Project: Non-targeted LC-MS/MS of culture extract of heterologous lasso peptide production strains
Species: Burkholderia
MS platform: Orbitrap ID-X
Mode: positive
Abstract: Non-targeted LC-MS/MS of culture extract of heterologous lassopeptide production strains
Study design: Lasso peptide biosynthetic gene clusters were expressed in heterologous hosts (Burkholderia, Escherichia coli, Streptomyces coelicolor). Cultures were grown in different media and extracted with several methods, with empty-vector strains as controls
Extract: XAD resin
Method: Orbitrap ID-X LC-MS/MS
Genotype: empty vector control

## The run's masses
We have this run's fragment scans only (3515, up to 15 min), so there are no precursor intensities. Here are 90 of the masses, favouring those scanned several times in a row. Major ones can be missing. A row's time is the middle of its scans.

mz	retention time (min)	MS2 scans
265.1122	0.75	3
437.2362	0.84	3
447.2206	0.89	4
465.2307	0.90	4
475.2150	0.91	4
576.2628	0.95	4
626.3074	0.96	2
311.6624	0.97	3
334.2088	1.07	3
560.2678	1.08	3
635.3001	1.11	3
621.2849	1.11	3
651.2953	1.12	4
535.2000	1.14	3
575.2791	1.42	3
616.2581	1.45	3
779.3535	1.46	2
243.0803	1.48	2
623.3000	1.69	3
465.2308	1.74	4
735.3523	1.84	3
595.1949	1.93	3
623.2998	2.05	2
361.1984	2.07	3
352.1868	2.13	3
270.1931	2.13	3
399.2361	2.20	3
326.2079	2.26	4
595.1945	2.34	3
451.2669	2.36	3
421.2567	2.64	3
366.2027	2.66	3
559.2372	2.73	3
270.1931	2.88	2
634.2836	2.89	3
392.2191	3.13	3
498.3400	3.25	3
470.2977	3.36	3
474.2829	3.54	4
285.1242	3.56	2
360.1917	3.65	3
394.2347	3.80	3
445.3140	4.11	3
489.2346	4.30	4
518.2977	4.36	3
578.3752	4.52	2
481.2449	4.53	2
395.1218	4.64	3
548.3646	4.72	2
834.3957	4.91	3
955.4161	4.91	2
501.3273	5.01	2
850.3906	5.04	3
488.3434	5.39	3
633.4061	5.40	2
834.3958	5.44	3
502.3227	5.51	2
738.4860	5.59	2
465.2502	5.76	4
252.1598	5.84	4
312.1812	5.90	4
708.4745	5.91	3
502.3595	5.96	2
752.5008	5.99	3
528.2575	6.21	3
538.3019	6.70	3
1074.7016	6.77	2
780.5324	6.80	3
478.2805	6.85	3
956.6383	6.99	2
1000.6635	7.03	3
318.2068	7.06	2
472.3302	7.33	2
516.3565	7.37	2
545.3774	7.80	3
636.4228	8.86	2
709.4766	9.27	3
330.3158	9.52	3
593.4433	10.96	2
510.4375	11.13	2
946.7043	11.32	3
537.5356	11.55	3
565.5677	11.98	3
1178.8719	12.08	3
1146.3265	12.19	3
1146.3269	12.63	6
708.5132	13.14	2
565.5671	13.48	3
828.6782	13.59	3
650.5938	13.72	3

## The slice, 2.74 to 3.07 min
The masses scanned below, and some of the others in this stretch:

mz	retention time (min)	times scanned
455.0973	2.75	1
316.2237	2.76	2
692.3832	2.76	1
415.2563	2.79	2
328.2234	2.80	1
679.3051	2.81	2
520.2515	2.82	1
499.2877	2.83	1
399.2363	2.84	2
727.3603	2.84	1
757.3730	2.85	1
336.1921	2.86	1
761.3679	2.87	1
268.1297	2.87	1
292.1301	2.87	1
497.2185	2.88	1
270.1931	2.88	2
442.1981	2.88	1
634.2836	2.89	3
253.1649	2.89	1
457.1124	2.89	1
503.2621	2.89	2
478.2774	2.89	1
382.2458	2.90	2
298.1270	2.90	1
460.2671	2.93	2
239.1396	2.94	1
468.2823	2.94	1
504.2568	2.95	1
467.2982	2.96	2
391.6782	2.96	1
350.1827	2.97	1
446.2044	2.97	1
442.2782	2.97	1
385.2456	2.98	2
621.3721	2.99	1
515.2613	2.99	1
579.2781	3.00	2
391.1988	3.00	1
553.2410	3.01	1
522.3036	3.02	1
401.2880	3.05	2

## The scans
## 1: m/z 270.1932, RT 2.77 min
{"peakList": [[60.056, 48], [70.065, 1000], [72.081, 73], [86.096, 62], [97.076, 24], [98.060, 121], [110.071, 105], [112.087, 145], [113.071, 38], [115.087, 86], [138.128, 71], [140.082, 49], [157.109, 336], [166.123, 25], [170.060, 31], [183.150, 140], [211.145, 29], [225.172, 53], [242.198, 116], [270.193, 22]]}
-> [M+H]+ of C12H23N5O2; a weak lead is cyclo(L-Leu-Arg), CC(C)CC1NC(=O)C(CCCNC(=N)N)NC1=O or something close to it. Confidence 0.52.
Structure candidates for C12H23N5O2 [M+H]+, most likely first:
- 0.43 cyclo(L-Leu-Arg), CC(C)CC1NC(=O)C(CCCNC(=N)N)NC1=O
- 0.05 CCC(C)C1NC(=O)C(CCCNC(=N)N)NC1=O (in silico)
- 0.52 none of these
Peak formulas, by exact mass:
- m/z 70.065 C4H8N+
- m/z 72.081 C4H10N+ loss of C8H14N4O2
- m/z 86.096 C5H12N+ loss of C7H12N4O2
- m/z 98.060 C5H8NO+ loss of C7H16N4O
- m/z 110.071 C5H8N3+ loss of C7H16N2O2
- m/z 112.087 C5H10N3+ loss of C7H14N2O2
- m/z 115.087 C5H11N2O+ loss of C7H13N3O
- m/z 138.128 C9H16N+ loss of C3H8N4O2
- m/z 140.082 C6H10N3O+ loss of C6H14N2O
- m/z 157.109 C6H13N4O+ loss of C6H11NO
- m/z 183.150 C10H19N2O+ loss of C2H5N3O
- m/z 225.172 C11H21N4O+ loss of CH3NO
- m/z 242.198 C11H24N5O+ loss of CO
- m/z 270.193 precursor

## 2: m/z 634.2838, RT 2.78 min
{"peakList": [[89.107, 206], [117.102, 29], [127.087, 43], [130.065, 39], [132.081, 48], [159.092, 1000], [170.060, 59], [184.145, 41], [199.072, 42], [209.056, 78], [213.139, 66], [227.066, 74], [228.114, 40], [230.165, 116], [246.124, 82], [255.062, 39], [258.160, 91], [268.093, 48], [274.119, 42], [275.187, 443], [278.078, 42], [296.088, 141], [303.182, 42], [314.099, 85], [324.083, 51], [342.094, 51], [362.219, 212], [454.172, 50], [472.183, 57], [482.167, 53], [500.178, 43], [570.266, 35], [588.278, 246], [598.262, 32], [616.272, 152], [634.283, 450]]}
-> Likely formula C28H39N7O10 ([M+H]+, ion C28H40N7O10+). Confidence 0.80.
Peak formulas, by exact mass:
- m/z 89.107 C4H13N2+
- m/z 127.087 C6H11N2O+
- m/z 132.081 C9H10N+
- m/z 159.092 C10H11N2+
- m/z 170.060 C11H8NO+
- m/z 184.145 C9H18N3O+
- m/z 199.072 C8H11N2O4+
- m/z 209.056 C9H9N2O4+
- m/z 213.139 C14H17N2+
- m/z 227.066 C9H11N2O5+
- m/z 230.165 C14H20N3+
- m/z 246.124 C13H16N3O2+
- m/z 258.160 C15H20N3O+
- m/z 274.119 C14H16N3O3+
- m/z 275.187 C15H23N4O+
- m/z 278.078 C12H12N3O5+
- m/z 303.182 C16H23N4O2+
- m/z 324.083 C13H14N3O7+
- m/z 362.219 C18H28N5O3+
- m/z 472.183 C22H26N5O7+ loss of C6H14N2O3
- m/z 500.178 C23H26N5O8+ loss of C5H14N2O2
- m/z 588.278 C27H38N7O8+ loss of CH2O2
- m/z 616.272 C28H38N7O9+ loss of H2O
- m/z 634.283 precursor

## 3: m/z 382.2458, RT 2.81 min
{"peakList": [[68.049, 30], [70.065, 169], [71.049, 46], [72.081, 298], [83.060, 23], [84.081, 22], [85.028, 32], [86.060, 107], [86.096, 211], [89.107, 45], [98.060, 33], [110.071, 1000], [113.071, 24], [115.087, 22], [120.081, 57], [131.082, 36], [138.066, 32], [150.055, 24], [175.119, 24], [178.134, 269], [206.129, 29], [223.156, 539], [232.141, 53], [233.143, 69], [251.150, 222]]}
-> Likely formula C18H31N5O4 ([M+H]+, ion C18H32N5O4+). Confidence 0.95. Class: Polypeptides.
Structure candidates for C18H31N5O4 [M+H]+, most likely first:
- 0.16 CC(C)CC(NC(=O)C(CC(C)C)NC(=O)C(N)Cc1cnc[nH]1)C(=O)O
- 0.08 CCC(C)C(NC(=O)C(CC(C)C)NC(=O)C(N)Cc1cnc[nH]1)C(=O)O
- 0.08 CCC(C)C(NC(=O)C(NC(=O)C(N)Cc1cnc[nH]1)C(C)CC)C(=O)O
- 0.06 CCC(C)C(NC(=O)C(N)Cc1cnc[nH]1)C(=O)NC(CC(C)C)C(=O)O
- 0.62 none of these
Peak formulas, by exact mass:
- m/z 70.065 C4H8N+
- m/z 71.049 C4H7O+
- m/z 72.081 C4H10N+
- m/z 86.060 C4H8NO+
- m/z 86.096 C5H12N+
- m/z 89.107 C4H13N2+
- m/z 110.071 C5H8N3+
- m/z 120.081 C8H10N+
- m/z 178.134 C10H16N3+
- m/z 223.156 C11H19N4O+ loss of C7H13NO3
- m/z 232.141 C8H18N5O3+ loss of C10H14O
- m/z 251.150 C12H19N4O2+ loss of C6H13NO2

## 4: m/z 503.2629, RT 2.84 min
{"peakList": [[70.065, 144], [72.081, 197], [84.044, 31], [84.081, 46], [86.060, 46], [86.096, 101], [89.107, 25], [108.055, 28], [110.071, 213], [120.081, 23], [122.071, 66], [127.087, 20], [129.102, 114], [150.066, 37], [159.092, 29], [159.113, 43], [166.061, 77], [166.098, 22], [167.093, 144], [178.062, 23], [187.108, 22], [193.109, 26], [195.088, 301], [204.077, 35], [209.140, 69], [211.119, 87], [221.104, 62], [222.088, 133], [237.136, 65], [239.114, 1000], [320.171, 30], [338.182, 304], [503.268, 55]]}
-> Likely formula C24H34N6O6 ([M+H]+, ion C24H35N6O6+). Confidence 0.77.
Structure candidates for C24H34N6O6 [M+H]+, most likely first:
- 0.05 CC(C)C(NC(=O)C(Cc1cnc[nH]1)NC(=O)C(N)C(C)O)C(=O)NC(Cc1ccccc1)C(=O)O (in silico)
- 0.05 CC(C)C(NC(=O)C(NC(=O)C(N)Cc1cnc[nH]1)C(C)O)C(=O)NC(Cc1ccccc1)C(=O)O (in silico)
- 0.90 none of these
Peak formulas, by exact mass:
- m/z 70.065 C4H8N+
- m/z 72.081 C4H10N+
- m/z 84.081 C5H10N+
- m/z 86.060 C4H8NO+
- m/z 86.096 C5H12N+
- m/z 110.071 C5H8N3+
- m/z 122.071 C6H8N3+
- m/z 129.102 C6H13N2O+
- m/z 159.113 C7H15N2O2+
- m/z 166.061 C7H8N3O2+
- m/z 167.093 C7H11N4O+
- m/z 195.088 C8H11N4O2+
- m/z 209.140 C10H17N4O+
- m/z 211.119 C9H15N4O2+
- m/z 221.104 C10H13N4O2+
- m/z 222.088 C10H12N3O3+
- m/z 237.136 C11H17N4O2+
- m/z 239.114 C10H15N4O3+
- m/z 338.182 C15H24N5O4+ loss of C9H11NO2

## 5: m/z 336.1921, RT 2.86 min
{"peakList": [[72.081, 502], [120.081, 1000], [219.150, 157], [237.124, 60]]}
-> Likely formula C17H25N3O4 ([M+H]+, ion C17H26N3O4+). Confidence 1.00.
Peak formulas, by exact mass:
- m/z 72.081 C4H10N+
- m/z 120.081 C8H10N+
- m/z 219.150 C13H19N2O+ loss of C4H7NO3
- m/z 237.124 C12H17N2O3+ loss of C5H9NO

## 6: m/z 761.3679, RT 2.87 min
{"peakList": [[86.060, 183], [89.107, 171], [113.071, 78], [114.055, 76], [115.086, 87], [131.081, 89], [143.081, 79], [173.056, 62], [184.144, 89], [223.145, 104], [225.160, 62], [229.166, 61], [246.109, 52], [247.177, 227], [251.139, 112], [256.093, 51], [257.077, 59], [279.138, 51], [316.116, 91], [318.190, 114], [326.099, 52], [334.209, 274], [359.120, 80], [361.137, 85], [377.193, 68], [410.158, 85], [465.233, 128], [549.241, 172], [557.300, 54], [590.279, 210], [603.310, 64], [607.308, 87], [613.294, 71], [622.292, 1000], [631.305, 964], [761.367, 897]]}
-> Small ions: 173.056 C6H9N2O4+, 143.081 C6H11N2O2+, 131.081 C5H11N2O2+, 115.086 C5H11N2O+, 114.055 C5H8NO2+, 113.071 C5H9N2O+, 89.107 C4H13N2+, 86.060 C4H8NO+.

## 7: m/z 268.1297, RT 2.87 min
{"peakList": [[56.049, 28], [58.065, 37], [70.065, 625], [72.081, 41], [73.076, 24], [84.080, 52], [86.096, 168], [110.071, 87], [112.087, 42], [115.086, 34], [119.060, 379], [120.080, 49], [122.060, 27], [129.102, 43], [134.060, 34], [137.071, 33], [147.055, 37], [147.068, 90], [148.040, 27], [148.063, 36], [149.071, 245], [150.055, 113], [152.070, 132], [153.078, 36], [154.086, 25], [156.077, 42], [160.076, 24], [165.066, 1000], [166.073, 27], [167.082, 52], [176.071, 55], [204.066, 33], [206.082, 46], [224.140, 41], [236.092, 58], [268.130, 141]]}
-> Ion formula probably C12H18N3O4+. Confidence 0.63.
Peak formulas, by exact mass:
- m/z 70.065 C4H8N+ loss of C8H10N2O4
- m/z 72.081 C4H10N+ loss of C8H8N2O4
- m/z 84.080 C5H10N+ loss of C7H8N2O4
- m/z 86.096 C5H12N+ loss of C7H6N2O4
- m/z 110.071 C5H8N3+ loss of C7H10O4
- m/z 112.087 C5H10N3+ loss of C7H8O4
- m/z 119.060 C7H7N2+ loss of C5H11NO4
- m/z 120.080 C8H10N+ loss of C4H8N2O4
- m/z 129.102 C6H13N2O+ loss of C6H5NO3
- m/z 149.071 C8H9N2O+ loss of C4H9NO3
- m/z 150.055 C8H8NO2+ loss of C4H10N2O2
- m/z 152.070 C8H10NO2+ loss of C4H8N2O2
- m/z 156.077 C6H10N3O2+ loss of C6H8O2
- m/z 165.066 C8H9N2O2+ loss of C4H9NO2
- m/z 167.082 C8H11N2O2+ loss of C4H7NO2
- m/z 176.071 C10H10NO2+ loss of C2H8N2O2
- m/z 206.082 C11H12NO3+ loss of CH6N2O
- m/z 224.140 C11H18N3O2+ loss of CO2
- m/z 268.130 precursor

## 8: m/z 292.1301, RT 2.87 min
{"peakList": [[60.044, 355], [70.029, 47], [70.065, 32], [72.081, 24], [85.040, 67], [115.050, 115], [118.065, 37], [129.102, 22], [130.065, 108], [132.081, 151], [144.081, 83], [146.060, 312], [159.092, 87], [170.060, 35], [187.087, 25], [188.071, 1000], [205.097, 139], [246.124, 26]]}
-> [M+H]+ of C14H17N3O4; probably NC(CO)C(=O)NC(Cc1c[nH]c2ccccc12)C(=O)O or a near isomer. Confidence 0.74.
Peak formulas, by exact mass:
- m/z 60.044 C2H6NO+
- m/z 70.029 C3H4NO+
- m/z 85.040 C3H5N2O+
- m/z 115.050 C4H7N2O2+ loss of C10H11NO2
- m/z 130.065 C9H8N+ loss of C5H10N2O4
- m/z 132.081 C9H10N+ loss of C5H8N2O4
- m/z 144.081 C10H10N+ loss of C4H8N2O4
- m/z 146.060 C9H8NO+ loss of C5H10N2O3
- m/z 159.092 C10H11N2+ loss of C4H7NO4
- m/z 188.071 C11H10NO2+ loss of C3H8N2O2
- m/z 205.097 C11H13N2O2+ loss of C3H5NO2

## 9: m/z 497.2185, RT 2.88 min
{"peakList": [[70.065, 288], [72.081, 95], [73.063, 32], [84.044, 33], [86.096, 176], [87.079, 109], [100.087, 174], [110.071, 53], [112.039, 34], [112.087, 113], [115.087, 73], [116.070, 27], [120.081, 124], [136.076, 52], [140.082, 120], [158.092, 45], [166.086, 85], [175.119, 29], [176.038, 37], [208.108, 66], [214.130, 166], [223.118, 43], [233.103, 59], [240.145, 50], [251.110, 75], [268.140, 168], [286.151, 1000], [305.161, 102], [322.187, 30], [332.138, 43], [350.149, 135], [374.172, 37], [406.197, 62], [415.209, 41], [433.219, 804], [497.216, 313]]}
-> Small ions: 166.086 C9H12NO2+, 140.082 C6H10N3O+, 136.076 C8H10NO+, 120.081 C8H10N+, 115.087 C5H11N2O+, 112.087 C5H10N3+, 110.071 C5H8N3+, 100.087 C4H10N3+, 86.096 C5H12N+, 72.081 C4H10N+, 70.065 C4H8N+. Commonly read as 86.096 (leucine or isoleucine immonium), 70.065 (proline immonium), though other structures fit. Formula candidates: C21H33N6O6S+, score 0.23.

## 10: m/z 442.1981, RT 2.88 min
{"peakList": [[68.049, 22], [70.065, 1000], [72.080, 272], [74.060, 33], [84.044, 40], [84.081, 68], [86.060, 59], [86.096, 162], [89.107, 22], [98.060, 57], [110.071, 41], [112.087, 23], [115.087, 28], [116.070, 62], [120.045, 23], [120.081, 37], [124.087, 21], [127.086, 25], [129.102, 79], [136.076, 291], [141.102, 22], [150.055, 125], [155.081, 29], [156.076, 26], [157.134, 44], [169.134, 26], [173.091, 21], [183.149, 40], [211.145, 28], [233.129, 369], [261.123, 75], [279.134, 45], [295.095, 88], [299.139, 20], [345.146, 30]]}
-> Likely formula C23H27N3O6 ([M+H]+, ion C23H28N3O6+). Confidence 0.81.
Structure candidates for C23H27N3O6 [M+H]+, most likely first:
- 0.18 Pro-Tyr-Tyr, O=C(O)C(Cc1ccc(O)cc1)NC(=O)C(Cc1ccc(O)cc1)NC(=O)C1CCCN1
- 0.82 none of these
Peak formulas, by exact mass:
- m/z 70.065 C4H8N+
- m/z 72.080 C4H10N+
- m/z 84.044 C4H6NO+
- m/z 84.081 C5H10N+
- m/z 86.060 C4H8NO+
- m/z 86.096 C5H12N+
- m/z 98.060 C5H8NO+
- m/z 110.071 C5H8N3+
- m/z 116.070 C5H10NO2+
- m/z 129.102 C6H13N2O+
- m/z 136.076 C8H10NO+
- m/z 150.055 C8H8NO2+
- m/z 157.134 C8H17N2O+
- m/z 233.129 C13H17N2O2+
- m/z 261.123 C14H17N2O3+ loss of C9H11NO3
- m/z 279.134 C14H19N2O4+ loss of C9H9NO2

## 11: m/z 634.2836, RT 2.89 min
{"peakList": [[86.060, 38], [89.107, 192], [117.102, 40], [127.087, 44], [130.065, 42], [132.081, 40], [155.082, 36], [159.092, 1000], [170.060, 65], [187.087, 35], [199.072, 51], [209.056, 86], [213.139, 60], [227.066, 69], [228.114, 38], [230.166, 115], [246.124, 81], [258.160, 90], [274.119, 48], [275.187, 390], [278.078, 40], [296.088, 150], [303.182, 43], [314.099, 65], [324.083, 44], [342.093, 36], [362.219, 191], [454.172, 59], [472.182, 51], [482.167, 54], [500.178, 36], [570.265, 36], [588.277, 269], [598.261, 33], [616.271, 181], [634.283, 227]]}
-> Likely formula C28H39N7O10 ([M+H]+, ion C28H40N7O10+). Confidence 0.80.
Peak formulas, by exact mass:
- m/z 89.107 C4H13N2+
- m/z 127.087 C6H11N2O+
- m/z 130.065 C9H8N+
- m/z 132.081 C9H10N+
- m/z 159.092 C10H11N2+
- m/z 170.060 C11H8NO+
- m/z 199.072 C8H11N2O4+
- m/z 209.056 C9H9N2O4+
- m/z 213.139 C14H17N2+
- m/z 227.066 C9H11N2O5+
- m/z 230.166 C14H20N3+
- m/z 246.124 C13H16N3O2+
- m/z 258.160 C15H20N3O+
- m/z 274.119 C14H16N3O3+
- m/z 275.187 C15H23N4O+
- m/z 303.182 C16H23N4O2+
- m/z 472.182 C22H26N5O7+ loss of C6H14N2O3
- m/z 588.277 C27H38N7O8+ loss of CH2O2
- m/z 616.271 C28H38N7O9+ loss of H2O
- m/z 634.283 precursor

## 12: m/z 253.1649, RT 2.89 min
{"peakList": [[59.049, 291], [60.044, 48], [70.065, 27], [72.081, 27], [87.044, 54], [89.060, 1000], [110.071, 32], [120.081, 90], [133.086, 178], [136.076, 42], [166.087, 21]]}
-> Likely formula C11H24O6 ([M+H]+, ion C11H25O6+). Confidence 0.95. Class: Organooxygen compounds.
Structure candidates for C11H24O6 [M+H]+, most likely first:
- 0.11 CC(CO)OCCOCCOCCOCCO (in silico)
- 0.89 none of these
Peak formulas, by exact mass:
- m/z 59.049 C3H7O+ loss of C8H18O5
- m/z 87.044 C4H7O2+
- m/z 89.060 C4H9O2+ loss of C7H16O4

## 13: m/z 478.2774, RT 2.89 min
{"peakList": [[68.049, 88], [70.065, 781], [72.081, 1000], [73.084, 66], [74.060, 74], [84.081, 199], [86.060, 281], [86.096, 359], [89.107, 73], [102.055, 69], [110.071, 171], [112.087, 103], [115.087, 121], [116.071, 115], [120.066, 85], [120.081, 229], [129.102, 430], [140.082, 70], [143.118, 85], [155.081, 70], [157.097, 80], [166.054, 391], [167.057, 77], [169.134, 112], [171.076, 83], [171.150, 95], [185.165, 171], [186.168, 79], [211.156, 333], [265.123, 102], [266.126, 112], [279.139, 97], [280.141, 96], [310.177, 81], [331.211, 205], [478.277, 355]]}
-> Ion formula probably C21H40N3O9+. The call may need more than this one scan. Confidence 0.74.
Peak formulas, by exact mass:
- m/z 68.049 C4H6N+
- m/z 70.065 C4H8N+
- m/z 72.081 C4H10N+
- m/z 74.060 C3H8NO+
- m/z 84.081 C5H10N+
- m/z 86.060 C4H8NO+
- m/z 86.096 C5H12N+
- m/z 89.107 C4H13N2+
- m/z 102.055 C4H8NO2+
- m/z 110.071 C5H8N3+
- m/z 112.087 C5H10N3+
- m/z 115.087 C5H11N2O+
- m/z 116.071 C5H10NO2+
- m/z 120.066 C4H10NO3+
- m/z 120.081 C8H10N+
- m/z 129.102 C6H13N2O+
- m/z 140.082 C6H10N3O+
- m/z 143.118 C7H15N2O+
- m/z 155.081 C7H11N2O2+
- m/z 157.097 C7H13N2O2+
- m/z 169.134 C9H17N2O+
- m/z 171.076 C7H11N2O3+
- m/z 171.150 C9H19N2O+
- m/z 185.165 C10H21N2O+
- m/z 331.211 C17H31O6+ loss of C4H9N3O3
- m/z 478.277 precursor

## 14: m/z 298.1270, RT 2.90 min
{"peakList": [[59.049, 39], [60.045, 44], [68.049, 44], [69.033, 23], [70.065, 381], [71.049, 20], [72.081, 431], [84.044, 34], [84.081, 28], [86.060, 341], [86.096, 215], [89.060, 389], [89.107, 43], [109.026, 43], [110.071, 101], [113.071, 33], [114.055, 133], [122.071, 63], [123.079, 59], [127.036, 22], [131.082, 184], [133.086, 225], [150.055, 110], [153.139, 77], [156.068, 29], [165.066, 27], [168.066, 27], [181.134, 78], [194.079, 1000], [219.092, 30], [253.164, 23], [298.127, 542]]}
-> Likely formula C12H21NO6 ([M+Na]+, ion C12H21NNaO6+). This ion alone may not settle the call. Confidence 0.78.
Peak formulas, by exact mass:
- m/z 60.045 C2H6NO+
- m/z 68.049 C4H6N+
- m/z 70.065 C4H8N+
- m/z 72.081 C4H10N+
- m/z 86.060 C4H8NO+
- m/z 86.096 C5H12N+
- m/z 89.060 C4H9O2+
- m/z 109.026 C4H6NaO2+ loss of C8H15NO4
- m/z 114.055 C5H8NO2+ loss of C7H13NaO4
- m/z 123.079 C6H12NaO+ loss of C6H9NO5
- m/z 150.055 C8H8NO2+
- m/z 194.079 C8H13NNaO3+ loss of C4H8O3
- m/z 298.127 precursor

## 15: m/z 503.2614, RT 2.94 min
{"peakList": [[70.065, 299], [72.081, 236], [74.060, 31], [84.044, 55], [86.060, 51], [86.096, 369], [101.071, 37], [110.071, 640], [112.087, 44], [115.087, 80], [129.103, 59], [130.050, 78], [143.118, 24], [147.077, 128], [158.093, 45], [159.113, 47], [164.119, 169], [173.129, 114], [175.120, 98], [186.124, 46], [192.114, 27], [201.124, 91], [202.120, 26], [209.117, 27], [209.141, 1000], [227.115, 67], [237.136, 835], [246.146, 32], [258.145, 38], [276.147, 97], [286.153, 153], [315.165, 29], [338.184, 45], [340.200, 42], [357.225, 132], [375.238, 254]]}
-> Ion formula probably C24H35N6O6+. Confidence 0.64.
Peak formulas, by exact mass:
- m/z 70.065 C4H8N+
- m/z 72.081 C4H10N+
- m/z 84.044 C4H6NO+
- m/z 86.060 C4H8NO+
- m/z 86.096 C5H12N+
- m/z 110.071 C5H8N3+
- m/z 112.087 C5H10N3+
- m/z 115.087 C5H11N2O+
- m/z 129.103 C6H13N2O+
- m/z 130.050 C5H8NO3+
- m/z 147.077 C5H11N2O3+
- m/z 158.093 C6H12N3O2+
- m/z 159.113 C7H15N2O2+
- m/z 164.119 C9H14N3+
- m/z 173.129 C8H17N2O2+
- m/z 175.120 C6H15N4O2+
- m/z 186.124 C8H16N3O2+
- m/z 201.124 C9H17N2O3+
- m/z 237.136 C13H19NO3+•
- m/z 286.153 C13H22N2O5+•
- m/z 357.225 C15H29N6O4+ loss of C9H6O2

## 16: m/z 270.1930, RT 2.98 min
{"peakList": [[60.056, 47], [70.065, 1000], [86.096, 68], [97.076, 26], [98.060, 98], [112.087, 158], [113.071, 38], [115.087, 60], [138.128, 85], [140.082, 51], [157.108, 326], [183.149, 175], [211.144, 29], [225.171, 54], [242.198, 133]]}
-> Composition C12H24N5O2+; not identified further. Confidence 0.99.
Peak formulas, by exact mass:
- m/z 70.065 C4H8N+
- m/z 86.096 C5H12N+ loss of C7H12N4O2
- m/z 98.060 C5H8NO+ loss of C7H16N4O
- m/z 112.087 C5H10N3+ loss of C7H14N2O2
- m/z 115.087 C5H11N2O+ loss of C7H13N3O
- m/z 138.128 C9H16N+ loss of C3H8N4O2
- m/z 140.082 C6H10N3O+ loss of C6H14N2O
- m/z 157.108 C6H13N4O+ loss of C6H11NO
- m/z 183.149 C10H19N2O+ loss of C2H5N3O
- m/z 225.171 C11H21N4O+ loss of CH3NO
- m/z 242.198 C11H24N5O+ loss of CO

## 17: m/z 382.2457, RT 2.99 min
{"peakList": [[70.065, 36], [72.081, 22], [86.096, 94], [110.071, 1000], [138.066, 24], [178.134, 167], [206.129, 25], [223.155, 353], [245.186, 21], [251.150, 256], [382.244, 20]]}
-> Likely formula C18H31N5O4 ([M+H]+, ion C18H32N5O4+). Confidence 0.98.
Structure candidates for C18H31N5O4 [M+H]+, most likely first:
- 0.15 CC(C)CC(N)C(=O)NC(Cc1cnc[nH]1)C(=O)NC(CC(C)C)C(=O)O
- 0.09 CCC(C)C(NC(=O)C(Cc1cnc[nH]1)NC(=O)C(N)CC(C)C)C(=O)O
- 0.05 CCC(C)C(N)C(=O)NC(Cc1cnc[nH]1)C(=O)NC(CC(C)C)C(=O)O
- 0.04 CCC(C)C(N)C(=O)NC(Cc1cnc[nH]1)C(=O)NC(C(=O)O)C(C)CC
- 0.67 none of these
Peak formulas, by exact mass:
- m/z 86.096 C5H12N+
- m/z 110.071 C5H8N3+
- m/z 178.134 C10H16N3+
- m/z 223.155 C11H19N4O+ loss of C7H13NO3
- m/z 251.150 C12H19N4O2+ loss of C6H13NO2
- m/z 382.244 precursor

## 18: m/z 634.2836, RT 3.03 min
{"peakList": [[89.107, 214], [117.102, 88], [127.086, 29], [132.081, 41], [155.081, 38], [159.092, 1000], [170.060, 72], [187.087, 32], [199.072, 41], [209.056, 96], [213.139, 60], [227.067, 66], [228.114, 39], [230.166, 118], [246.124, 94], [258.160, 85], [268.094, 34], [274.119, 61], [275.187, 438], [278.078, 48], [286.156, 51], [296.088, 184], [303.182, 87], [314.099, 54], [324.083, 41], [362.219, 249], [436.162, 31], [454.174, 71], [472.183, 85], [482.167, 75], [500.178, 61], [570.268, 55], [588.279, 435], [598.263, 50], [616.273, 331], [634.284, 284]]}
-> Likely formula C28H39N7O10 ([M+H]+, ion C28H40N7O10+). Confidence 0.80.
Peak formulas, by exact mass:
- m/z 89.107 C4H13N2+
- m/z 117.102 C5H13N2O+
- m/z 132.081 C9H10N+
- m/z 159.092 C10H11N2+
- m/z 170.060 C11H8NO+
- m/z 199.072 C8H11N2O4+
- m/z 213.139 C14H17N2+
- m/z 230.166 C14H20N3+
- m/z 246.124 C13H16N3O2+
- m/z 258.160 C15H20N3O+
- m/z 274.119 C14H16N3O3+
- m/z 275.187 C15H23N4O+
- m/z 278.078 C12H12N3O5+
- m/z 286.156 C16H20N3O2+
- m/z 303.182 C16H23N4O2+
- m/z 324.083 C13H14N3O7+
- m/z 362.219 C18H28N5O3+
- m/z 472.183 C22H26N5O7+ loss of C6H14N2O3
- m/z 500.178 C23H26N5O8+ loss of C5H14N2O2
- m/z 570.268 C27H36N7O7+ loss of CH2O2 + H2O
- m/z 588.279 C27H38N7O8+ loss of CH2O2
- m/z 598.263 C28H36N7O8+ loss of 2 H2O
- m/z 616.273 C28H38N7O9+ loss of H2O
- m/z 634.284 precursor

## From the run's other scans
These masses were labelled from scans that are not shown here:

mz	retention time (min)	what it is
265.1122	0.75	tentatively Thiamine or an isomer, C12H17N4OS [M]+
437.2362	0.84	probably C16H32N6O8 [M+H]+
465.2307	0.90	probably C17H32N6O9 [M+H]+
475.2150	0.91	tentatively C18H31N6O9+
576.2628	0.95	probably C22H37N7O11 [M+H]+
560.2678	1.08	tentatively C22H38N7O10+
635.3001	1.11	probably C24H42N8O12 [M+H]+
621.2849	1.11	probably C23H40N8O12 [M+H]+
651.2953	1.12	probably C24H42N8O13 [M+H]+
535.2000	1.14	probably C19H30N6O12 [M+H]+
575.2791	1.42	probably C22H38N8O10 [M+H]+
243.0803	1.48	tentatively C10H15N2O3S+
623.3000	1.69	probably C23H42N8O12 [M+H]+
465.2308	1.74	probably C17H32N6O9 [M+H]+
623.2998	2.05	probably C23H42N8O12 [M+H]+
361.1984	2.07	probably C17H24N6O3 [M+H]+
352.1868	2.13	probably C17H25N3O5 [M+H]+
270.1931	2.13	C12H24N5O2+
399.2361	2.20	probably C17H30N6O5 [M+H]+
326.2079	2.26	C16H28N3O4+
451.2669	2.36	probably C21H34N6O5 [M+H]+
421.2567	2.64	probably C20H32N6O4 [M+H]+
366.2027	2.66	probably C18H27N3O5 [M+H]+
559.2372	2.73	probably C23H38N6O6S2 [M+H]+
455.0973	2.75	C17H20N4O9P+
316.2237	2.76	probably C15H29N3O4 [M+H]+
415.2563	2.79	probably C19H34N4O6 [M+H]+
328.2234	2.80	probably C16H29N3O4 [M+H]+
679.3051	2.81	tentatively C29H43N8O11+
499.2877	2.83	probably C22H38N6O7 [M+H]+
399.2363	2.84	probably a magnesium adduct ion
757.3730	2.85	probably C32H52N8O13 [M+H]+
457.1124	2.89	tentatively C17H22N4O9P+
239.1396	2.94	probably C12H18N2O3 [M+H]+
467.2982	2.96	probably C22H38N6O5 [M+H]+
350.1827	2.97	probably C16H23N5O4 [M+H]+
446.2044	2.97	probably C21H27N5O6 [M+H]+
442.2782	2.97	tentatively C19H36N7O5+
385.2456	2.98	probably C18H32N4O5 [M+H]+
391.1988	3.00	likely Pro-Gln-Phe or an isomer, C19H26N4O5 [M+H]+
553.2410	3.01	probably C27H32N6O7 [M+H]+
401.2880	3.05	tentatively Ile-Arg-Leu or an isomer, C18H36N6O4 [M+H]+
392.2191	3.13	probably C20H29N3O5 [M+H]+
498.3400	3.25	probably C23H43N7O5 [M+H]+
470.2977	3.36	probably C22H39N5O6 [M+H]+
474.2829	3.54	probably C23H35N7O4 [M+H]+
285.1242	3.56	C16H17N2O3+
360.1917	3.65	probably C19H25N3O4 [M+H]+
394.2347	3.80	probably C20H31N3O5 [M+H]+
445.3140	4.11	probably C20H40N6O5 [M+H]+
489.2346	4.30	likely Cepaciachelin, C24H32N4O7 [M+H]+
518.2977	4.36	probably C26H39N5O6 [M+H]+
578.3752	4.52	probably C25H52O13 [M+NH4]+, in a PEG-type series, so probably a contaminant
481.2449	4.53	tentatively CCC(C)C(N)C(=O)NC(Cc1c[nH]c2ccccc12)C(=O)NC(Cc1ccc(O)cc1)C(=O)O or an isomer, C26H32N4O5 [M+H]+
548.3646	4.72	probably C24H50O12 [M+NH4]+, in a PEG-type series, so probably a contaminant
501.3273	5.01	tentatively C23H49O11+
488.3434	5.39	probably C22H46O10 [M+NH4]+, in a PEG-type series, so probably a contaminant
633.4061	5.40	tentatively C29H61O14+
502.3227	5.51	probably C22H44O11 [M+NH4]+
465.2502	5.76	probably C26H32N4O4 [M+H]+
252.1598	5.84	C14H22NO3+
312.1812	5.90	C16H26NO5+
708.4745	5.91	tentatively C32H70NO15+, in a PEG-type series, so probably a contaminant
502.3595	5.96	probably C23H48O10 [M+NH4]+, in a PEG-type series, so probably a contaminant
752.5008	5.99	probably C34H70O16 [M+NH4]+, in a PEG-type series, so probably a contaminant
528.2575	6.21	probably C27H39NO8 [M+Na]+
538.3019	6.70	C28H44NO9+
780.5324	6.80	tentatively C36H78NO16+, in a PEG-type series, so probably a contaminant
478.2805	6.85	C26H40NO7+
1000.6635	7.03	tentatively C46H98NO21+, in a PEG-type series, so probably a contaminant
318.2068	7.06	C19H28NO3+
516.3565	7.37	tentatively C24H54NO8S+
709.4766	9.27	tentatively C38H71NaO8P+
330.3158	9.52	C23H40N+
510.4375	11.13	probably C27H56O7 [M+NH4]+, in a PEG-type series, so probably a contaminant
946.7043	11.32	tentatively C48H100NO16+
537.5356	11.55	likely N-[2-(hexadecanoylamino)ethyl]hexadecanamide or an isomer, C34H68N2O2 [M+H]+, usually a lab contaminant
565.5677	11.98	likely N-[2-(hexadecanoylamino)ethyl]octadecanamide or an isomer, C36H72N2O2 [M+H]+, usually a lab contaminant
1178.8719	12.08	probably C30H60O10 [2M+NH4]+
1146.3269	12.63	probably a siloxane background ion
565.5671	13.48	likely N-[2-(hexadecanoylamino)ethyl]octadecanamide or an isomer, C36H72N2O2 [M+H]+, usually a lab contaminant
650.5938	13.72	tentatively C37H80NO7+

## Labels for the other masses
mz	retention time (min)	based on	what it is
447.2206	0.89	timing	probably [M+H-H2O]+ of the molecule that gives 465.2307 (C17H32N6O9)
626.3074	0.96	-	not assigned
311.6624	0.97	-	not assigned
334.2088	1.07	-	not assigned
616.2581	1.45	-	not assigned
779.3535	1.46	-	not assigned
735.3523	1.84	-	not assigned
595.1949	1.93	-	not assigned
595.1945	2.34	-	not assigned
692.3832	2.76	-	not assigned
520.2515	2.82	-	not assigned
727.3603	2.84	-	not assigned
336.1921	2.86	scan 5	probably C17H25N3O4 [M+H]+
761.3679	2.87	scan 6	not assigned
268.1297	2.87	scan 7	tentatively C12H18N3O4+
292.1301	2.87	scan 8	likely NC(CO)C(=O)NC(Cc1c[nH]c2ccccc12)C(=O)O or an isomer, C14H17N3O4 [M+H]+
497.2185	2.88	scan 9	not assigned
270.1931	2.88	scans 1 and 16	tentatively cyclo(L-Leu-Arg) or an isomer, C12H23N5O2 [M+H]+
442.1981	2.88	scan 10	probably C23H27N3O6 [M+H]+
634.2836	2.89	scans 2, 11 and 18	probably C28H39N7O10 [M+H]+
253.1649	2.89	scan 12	probably C11H24O6 [M+H]+
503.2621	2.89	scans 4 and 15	probably C24H34N6O6 [M+H]+
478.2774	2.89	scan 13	tentatively C21H40N3O9+
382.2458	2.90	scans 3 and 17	probably C18H31N5O4 [M+H]+
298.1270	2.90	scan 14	probably C12H21NO6 [M+Na]+
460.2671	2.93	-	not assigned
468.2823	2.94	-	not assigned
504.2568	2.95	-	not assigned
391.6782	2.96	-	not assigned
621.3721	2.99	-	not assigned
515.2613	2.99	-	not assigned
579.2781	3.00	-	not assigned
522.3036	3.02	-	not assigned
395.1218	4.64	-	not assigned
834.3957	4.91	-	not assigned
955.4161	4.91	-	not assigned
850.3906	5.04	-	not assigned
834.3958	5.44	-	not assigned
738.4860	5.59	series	likely an ethoxylated polymer, one of a series with steps of C2H4O
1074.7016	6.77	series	likely an ethoxylated polymer, one of a series with steps of C2H4O
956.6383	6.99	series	likely an ethoxylated polymer, one of a series with steps of C2H4O
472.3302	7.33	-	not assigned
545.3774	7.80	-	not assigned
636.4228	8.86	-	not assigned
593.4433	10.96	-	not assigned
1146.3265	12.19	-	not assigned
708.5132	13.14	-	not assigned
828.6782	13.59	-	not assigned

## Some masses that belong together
- At 0.90 min, 2 masses probably come from one molecule, C17H32N6O9: 465.2307 [M+H]+ and 447.2206 [M+H-H2O]+.